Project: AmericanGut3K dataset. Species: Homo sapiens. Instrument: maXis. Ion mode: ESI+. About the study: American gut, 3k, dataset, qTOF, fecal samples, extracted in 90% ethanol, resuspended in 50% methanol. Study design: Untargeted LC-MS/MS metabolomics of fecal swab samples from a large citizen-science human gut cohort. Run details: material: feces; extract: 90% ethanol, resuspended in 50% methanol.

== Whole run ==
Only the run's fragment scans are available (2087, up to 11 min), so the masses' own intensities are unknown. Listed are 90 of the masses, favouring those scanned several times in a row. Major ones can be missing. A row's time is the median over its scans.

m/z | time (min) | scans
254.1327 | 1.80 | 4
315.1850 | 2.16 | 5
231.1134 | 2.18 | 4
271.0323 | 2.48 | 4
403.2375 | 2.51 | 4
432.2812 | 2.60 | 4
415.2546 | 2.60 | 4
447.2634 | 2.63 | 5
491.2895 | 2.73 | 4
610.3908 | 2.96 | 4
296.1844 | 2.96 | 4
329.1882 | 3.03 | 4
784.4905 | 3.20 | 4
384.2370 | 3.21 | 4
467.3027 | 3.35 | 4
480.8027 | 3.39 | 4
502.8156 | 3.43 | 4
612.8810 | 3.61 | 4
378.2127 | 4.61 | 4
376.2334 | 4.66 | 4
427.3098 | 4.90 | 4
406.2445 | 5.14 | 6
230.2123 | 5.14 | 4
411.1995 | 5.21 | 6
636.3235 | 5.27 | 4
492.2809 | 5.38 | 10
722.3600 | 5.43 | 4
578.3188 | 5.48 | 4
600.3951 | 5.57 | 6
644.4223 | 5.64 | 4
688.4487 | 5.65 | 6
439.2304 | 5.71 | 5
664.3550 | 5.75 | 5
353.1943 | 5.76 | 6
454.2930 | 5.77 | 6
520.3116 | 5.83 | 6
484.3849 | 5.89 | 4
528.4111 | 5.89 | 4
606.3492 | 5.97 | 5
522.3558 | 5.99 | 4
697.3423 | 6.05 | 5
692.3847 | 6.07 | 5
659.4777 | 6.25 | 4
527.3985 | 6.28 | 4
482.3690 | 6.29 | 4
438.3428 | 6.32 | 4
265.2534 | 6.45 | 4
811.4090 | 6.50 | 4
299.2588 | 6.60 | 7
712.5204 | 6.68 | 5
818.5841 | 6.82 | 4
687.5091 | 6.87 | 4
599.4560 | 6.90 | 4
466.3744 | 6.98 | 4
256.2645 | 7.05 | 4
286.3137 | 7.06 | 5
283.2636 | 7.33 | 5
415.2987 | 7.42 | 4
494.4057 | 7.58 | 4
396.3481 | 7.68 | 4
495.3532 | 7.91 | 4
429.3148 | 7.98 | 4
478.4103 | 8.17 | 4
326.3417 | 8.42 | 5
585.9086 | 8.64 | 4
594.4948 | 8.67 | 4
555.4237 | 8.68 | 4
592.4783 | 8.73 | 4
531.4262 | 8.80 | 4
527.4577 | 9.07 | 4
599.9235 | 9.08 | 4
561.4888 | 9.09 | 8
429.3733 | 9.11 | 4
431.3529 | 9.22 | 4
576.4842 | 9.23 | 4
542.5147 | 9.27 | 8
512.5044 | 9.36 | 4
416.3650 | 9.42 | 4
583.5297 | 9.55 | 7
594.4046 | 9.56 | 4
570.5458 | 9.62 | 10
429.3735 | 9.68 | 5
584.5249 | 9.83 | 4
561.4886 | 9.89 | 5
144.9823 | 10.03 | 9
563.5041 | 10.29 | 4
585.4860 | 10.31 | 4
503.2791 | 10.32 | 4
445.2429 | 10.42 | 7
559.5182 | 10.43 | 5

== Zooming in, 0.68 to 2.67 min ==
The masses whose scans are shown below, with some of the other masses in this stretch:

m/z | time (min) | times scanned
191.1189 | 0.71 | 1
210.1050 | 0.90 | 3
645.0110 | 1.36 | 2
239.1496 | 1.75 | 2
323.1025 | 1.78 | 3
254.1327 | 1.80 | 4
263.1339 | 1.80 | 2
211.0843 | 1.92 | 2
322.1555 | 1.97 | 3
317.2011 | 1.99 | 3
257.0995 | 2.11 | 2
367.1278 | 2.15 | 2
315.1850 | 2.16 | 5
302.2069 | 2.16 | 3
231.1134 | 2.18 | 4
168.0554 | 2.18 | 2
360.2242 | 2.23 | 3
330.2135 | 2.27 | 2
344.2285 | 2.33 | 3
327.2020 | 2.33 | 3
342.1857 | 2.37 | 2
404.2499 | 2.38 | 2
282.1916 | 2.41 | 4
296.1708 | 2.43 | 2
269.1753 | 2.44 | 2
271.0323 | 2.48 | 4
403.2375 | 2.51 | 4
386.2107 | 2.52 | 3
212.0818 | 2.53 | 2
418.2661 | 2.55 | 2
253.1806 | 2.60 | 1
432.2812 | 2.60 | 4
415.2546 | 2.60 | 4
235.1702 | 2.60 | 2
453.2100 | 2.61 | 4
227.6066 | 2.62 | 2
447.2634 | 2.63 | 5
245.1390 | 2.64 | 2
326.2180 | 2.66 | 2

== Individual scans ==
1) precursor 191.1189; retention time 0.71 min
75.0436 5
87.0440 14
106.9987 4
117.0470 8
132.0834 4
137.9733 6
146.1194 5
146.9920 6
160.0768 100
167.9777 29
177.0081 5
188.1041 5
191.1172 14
Ion formula probably C11H15N2O+. A better scan would help confirm this.

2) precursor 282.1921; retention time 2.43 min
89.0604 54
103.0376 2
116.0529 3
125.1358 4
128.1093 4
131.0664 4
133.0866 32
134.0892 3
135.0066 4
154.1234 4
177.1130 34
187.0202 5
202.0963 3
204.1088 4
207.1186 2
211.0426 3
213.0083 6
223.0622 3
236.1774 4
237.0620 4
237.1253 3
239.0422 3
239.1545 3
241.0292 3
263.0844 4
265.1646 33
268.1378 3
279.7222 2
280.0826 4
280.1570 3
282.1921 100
Composition C12H28NO6+; not identified further. A better scan would help confirm this.
Assigned peaks: m/z 282.1921 C12H28NO6+ (precursor) | m/z 265.1646 C12H25O6+ loss of NH3 | m/z 89.0604 C4H9O2+

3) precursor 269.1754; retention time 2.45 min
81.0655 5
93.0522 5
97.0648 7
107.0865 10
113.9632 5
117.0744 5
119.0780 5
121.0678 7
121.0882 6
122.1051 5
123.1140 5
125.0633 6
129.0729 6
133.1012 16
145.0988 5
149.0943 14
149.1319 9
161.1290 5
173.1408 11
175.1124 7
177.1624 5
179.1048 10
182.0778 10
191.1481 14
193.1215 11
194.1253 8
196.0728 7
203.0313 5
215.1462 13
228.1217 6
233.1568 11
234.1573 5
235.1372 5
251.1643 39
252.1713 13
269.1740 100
Composition C15H25O4+; not identified further.

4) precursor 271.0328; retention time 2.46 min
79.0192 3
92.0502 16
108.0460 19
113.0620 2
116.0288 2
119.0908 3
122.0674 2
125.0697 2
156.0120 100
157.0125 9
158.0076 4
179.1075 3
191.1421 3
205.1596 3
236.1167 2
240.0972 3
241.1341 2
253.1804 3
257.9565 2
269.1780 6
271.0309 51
Tentatively sulfamethizole, Cc1nnc(NS(=O)(=O)c2ccc(N)cc2)s1 (C9H10N4O2S2, [M+H]+). Class: Benzene and substituted derivatives. A better scan would help confirm this.
Assigned peaks: m/z 271.0309 C9H11N4O2S2+ (precursor) | m/z 156.0120 C6H6NO2S+ | m/z 92.0502 C6H6N+
Possible structures for C9H10N4O2S2 [M+H]+ (probability): sulfamethizole, Cc1nnc(NS(=O)(=O)c2ccc(N)cc2)s1: 61% | something else: 39%

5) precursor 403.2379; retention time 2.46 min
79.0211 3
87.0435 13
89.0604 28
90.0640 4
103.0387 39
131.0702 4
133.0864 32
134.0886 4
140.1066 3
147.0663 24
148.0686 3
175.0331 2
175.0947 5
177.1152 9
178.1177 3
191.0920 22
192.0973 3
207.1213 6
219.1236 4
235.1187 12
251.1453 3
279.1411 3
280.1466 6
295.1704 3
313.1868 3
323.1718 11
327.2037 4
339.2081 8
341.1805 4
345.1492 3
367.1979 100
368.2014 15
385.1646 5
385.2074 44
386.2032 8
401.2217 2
Reads as metal adduct ion.

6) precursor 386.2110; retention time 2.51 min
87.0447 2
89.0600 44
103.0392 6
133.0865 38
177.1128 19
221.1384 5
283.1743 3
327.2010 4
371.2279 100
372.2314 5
Probably not a sample metabolite as such: magnesium adduct ion, MgC13H34N2O9+. A better scan would help confirm this.

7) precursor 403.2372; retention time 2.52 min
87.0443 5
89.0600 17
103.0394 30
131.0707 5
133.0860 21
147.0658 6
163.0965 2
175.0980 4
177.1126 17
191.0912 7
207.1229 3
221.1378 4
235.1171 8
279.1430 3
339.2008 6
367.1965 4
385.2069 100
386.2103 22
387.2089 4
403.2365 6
Probably not a sample metabolite as such: magnesium adduct ion, MgC14H36N4O6Na+.

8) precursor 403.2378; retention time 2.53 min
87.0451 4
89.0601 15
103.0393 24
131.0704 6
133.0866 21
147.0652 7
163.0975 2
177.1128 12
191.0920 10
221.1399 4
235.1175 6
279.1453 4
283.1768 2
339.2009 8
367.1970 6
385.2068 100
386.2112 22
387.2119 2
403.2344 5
Probably not a sample metabolite as such: magnesium adduct ion, MgC14H36N4O6Na+.

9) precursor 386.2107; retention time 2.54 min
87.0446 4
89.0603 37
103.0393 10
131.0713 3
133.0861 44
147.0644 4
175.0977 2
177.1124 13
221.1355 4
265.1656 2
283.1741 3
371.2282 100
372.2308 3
Probably not a sample metabolite as such: magnesium adduct ion, MgC13H34N2O9+. A better scan would help confirm this.

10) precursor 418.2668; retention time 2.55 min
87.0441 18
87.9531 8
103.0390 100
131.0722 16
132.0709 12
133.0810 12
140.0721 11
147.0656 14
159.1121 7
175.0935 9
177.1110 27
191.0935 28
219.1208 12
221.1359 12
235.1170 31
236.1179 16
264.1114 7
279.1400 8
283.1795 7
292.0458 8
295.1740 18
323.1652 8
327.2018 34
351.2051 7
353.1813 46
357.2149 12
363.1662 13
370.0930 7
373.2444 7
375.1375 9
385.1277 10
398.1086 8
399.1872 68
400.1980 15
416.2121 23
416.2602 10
Mass differences fit C3H9NO2 to 327.2018. By mass alone: 103.0390 C4H7O3+, 87.0441 C4H7O2+. Formula: undetermined. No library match.

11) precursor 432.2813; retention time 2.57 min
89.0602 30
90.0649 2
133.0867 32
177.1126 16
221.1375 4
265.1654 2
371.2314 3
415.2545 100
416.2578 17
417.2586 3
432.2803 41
Likely Nonaethylene glycol, OCCOCCOCCOCCOCCOCCOCCOCCOCCO (C18H38O10, [M+NH4]+). Class: Organooxygen compounds.
Assigned peaks: m/z 432.2803 C18H42NO10+ (precursor) | m/z 415.2545 C18H39O10+ loss of NH3 | m/z 89.0602 C4H9O2+ (piece *CCOCCO)
Possible structures for C18H38O10 [M+NH4]+ (probability): Nonaethylene glycol, OCCOCCOCCOCCOCCOCCOCCOCCOCCO: 87% | something else: 13%

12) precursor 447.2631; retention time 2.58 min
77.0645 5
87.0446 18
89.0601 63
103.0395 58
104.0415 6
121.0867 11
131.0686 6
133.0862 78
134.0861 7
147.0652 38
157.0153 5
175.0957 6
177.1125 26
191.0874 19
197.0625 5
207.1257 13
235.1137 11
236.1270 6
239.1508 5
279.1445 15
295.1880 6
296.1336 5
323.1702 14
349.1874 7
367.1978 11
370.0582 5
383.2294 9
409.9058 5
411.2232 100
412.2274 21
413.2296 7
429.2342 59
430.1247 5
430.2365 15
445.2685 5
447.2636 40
By mass alone: 103.0395 C4H7O3+, 89.0601 C4H9O2+, 87.0446 C4H7O2+. Formula: undetermined. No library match.

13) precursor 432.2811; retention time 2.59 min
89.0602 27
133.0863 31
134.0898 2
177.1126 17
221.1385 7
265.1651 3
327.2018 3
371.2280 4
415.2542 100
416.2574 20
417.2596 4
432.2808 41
Likely Nonaethylene glycol, OCCOCCOCCOCCOCCOCCOCCOCCOCCO (C18H38O10, [M+NH4]+). Class: Organooxygen compounds.
Assigned peaks: m/z 432.2808 C18H42NO10+ (precursor) | m/z 415.2542 C18H39O10+ loss of NH3 | m/z 89.0602 C4H9O2+ (piece *CCOCCO)
Possible structures for C18H38O10 [M+NH4]+ (probability): Nonaethylene glycol, OCCOCCOCCOCCOCCOCCOCCOCCOCCO: 87% | something else: 13%

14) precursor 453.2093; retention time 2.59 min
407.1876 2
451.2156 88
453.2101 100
Appears at about the same time as scan 11, and the two masses fit one molecule, C18H38O10, as [M+NH4]+ there and [M+K]+ here. So this ion is probably C18H38KO10+.

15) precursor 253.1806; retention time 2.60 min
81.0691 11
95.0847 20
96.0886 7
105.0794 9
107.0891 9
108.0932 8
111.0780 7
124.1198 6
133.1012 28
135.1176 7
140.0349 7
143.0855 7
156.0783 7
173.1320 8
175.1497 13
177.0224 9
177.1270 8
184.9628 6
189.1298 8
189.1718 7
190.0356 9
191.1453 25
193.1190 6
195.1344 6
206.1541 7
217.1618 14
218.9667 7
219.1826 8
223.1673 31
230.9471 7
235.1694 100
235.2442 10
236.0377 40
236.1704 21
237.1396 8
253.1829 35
Composition C15H25O3+; not identified further.
Assigned peaks: m/z 235.1694 C15H23O2+ loss of H2O | m/z 177.1270 C12H17O+ loss of C3H8O2 | m/z 173.1320 C13H17+ | m/z 135.1176 C10H15+ | m/z 95.0847 C7H11+ | m/z 81.0691 C6H9+

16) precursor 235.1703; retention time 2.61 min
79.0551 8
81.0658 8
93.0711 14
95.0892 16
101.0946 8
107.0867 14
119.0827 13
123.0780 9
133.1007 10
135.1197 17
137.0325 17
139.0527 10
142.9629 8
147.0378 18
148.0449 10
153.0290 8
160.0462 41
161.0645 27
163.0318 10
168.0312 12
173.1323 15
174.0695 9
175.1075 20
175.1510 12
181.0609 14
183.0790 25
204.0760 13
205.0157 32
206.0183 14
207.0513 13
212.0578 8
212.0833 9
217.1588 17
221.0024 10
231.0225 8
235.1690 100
Composition C15H23O2+; not identified further. A better scan would help confirm this. Much of the strong signal is not assigned to this ion.

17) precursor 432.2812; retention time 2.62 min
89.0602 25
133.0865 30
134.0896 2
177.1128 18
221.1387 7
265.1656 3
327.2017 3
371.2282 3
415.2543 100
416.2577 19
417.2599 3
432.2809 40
Likely Nonaethylene glycol, OCCOCCOCCOCCOCCOCCOCCOCCOCCO (C18H38O10, [M+NH4]+). Class: Organooxygen compounds.
Assigned peaks: m/z 432.2809 C18H42NO10+ (precursor) | m/z 415.2543 C18H39O10+ loss of NH3 | m/z 89.0602 C4H9O2+ (piece *CCOCCO)
Possible structures for C18H38O10 [M+NH4]+ (probability): Nonaethylene glycol, OCCOCCOCCOCCOCCOCCOCCOCCOCCO: 87% | something else: 13%

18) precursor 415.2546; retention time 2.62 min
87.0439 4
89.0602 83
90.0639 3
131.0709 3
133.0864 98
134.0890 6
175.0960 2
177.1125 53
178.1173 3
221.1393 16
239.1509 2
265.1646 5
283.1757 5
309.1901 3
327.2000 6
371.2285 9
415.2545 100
Comes out with scan 11, and the two masses fit one molecule, C18H38O10, as [M+NH4]+ there and [M+H]+ here. C18H38O10, seen as [M+H]+. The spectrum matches Nonaethylene glycol, C(COCCOCCOCCOCCOCCO)OCCOCCOCCO (MSI level 2). Belongs to Organic oxygen compounds / Organooxygen compounds.
Assigned peaks: m/z 415.2545 C18H39O10+ (precursor) | m/z 371.2285 C16H35O9+ loss of C2H4O | m/z 327.2000 C14H31O8+ (piece *OCCOCCOCCOCCOCCOCCOCCO) | m/z 309.1901 C14H29O7+ (piece *CCOCCOCCOCCOCCOCCOCCO) | m/z 283.1757 C12H27O7+ (piece *OCCOCCOCCOCCOCCOCCO) | m/z 265.1646 C12H25O6+ (piece *CCOCCOCCOCCOCCOCCO) | m/z 175.0960 C8H15O4+ | m/z 131.0709 C6H11O3+ | m/z 89.0602 C4H9O2+ (piece *CCOCCO) | m/z 87.0439 C4H7O2+

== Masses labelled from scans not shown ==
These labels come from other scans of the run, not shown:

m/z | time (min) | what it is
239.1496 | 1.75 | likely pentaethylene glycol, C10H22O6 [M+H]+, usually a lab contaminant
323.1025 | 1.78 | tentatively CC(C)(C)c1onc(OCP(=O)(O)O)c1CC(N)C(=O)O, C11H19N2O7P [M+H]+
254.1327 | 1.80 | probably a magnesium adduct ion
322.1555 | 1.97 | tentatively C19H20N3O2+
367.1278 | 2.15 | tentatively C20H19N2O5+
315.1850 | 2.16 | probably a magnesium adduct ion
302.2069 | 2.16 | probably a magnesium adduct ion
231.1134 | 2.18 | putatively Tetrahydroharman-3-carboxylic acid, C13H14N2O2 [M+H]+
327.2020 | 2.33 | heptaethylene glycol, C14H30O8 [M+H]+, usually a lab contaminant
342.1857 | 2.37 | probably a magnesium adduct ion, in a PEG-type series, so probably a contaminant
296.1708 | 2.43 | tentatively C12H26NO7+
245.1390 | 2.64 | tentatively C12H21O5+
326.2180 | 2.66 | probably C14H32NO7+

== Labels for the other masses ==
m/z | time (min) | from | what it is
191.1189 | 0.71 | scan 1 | tentatively C11H15N2O+
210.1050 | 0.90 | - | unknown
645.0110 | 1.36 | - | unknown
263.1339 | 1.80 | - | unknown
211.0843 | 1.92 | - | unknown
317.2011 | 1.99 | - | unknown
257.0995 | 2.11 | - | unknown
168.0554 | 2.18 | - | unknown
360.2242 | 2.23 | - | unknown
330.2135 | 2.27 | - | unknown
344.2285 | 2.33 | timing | probably [M+NH4]+ of the molecule that gives 327.2020 (heptaethylene glycol), usually a lab contaminant
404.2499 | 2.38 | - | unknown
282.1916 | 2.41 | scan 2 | probably C12H28NO6+
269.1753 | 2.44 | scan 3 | probably C15H25O4+
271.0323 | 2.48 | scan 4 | tentatively sulfamethizole, C9H10N4O2S2 [M+H]+, often an added standard
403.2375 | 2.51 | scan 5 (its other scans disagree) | probably a metal adduct ion
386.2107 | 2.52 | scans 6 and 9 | probably a magnesium adduct ion, in a PEG-type series, so probably a contaminant
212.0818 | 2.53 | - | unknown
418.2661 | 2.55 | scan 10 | unknown
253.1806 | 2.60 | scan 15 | C15H25O3+
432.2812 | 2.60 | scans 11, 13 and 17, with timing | probably [M+NH4]+ of the molecule that gives 415.2546 (putatively Nonaethylene glycol), usually a lab contaminant
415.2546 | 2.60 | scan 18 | putatively Nonaethylene glycol, C18H38O10 [M+H]+, usually a lab contaminant
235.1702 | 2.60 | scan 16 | probably C15H23O2+ (the spectrum may be mixed)
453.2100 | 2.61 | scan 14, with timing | probably [M+K]+ of the molecule that gives 415.2546 (putatively Nonaethylene glycol), usually a lab contaminant
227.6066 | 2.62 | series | probably an ethoxylated polymer, in a series with steps of C2H4O
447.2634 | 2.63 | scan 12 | unknown

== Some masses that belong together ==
- At 2.33 min, 2 masses probably come from one molecule, heptaethylene glycol (C14H30O8), usually a lab contaminant: 327.2020 [M+H]+ and 344.2285 [M+NH4]+.
- At 2.60 min, 3 masses probably come from one molecule, putatively Nonaethylene glycol (C18H38O10), usually a lab contaminant: 415.2546 [M+H]+, 432.2812 [M+NH4]+ and 453.2100 [M+K]+.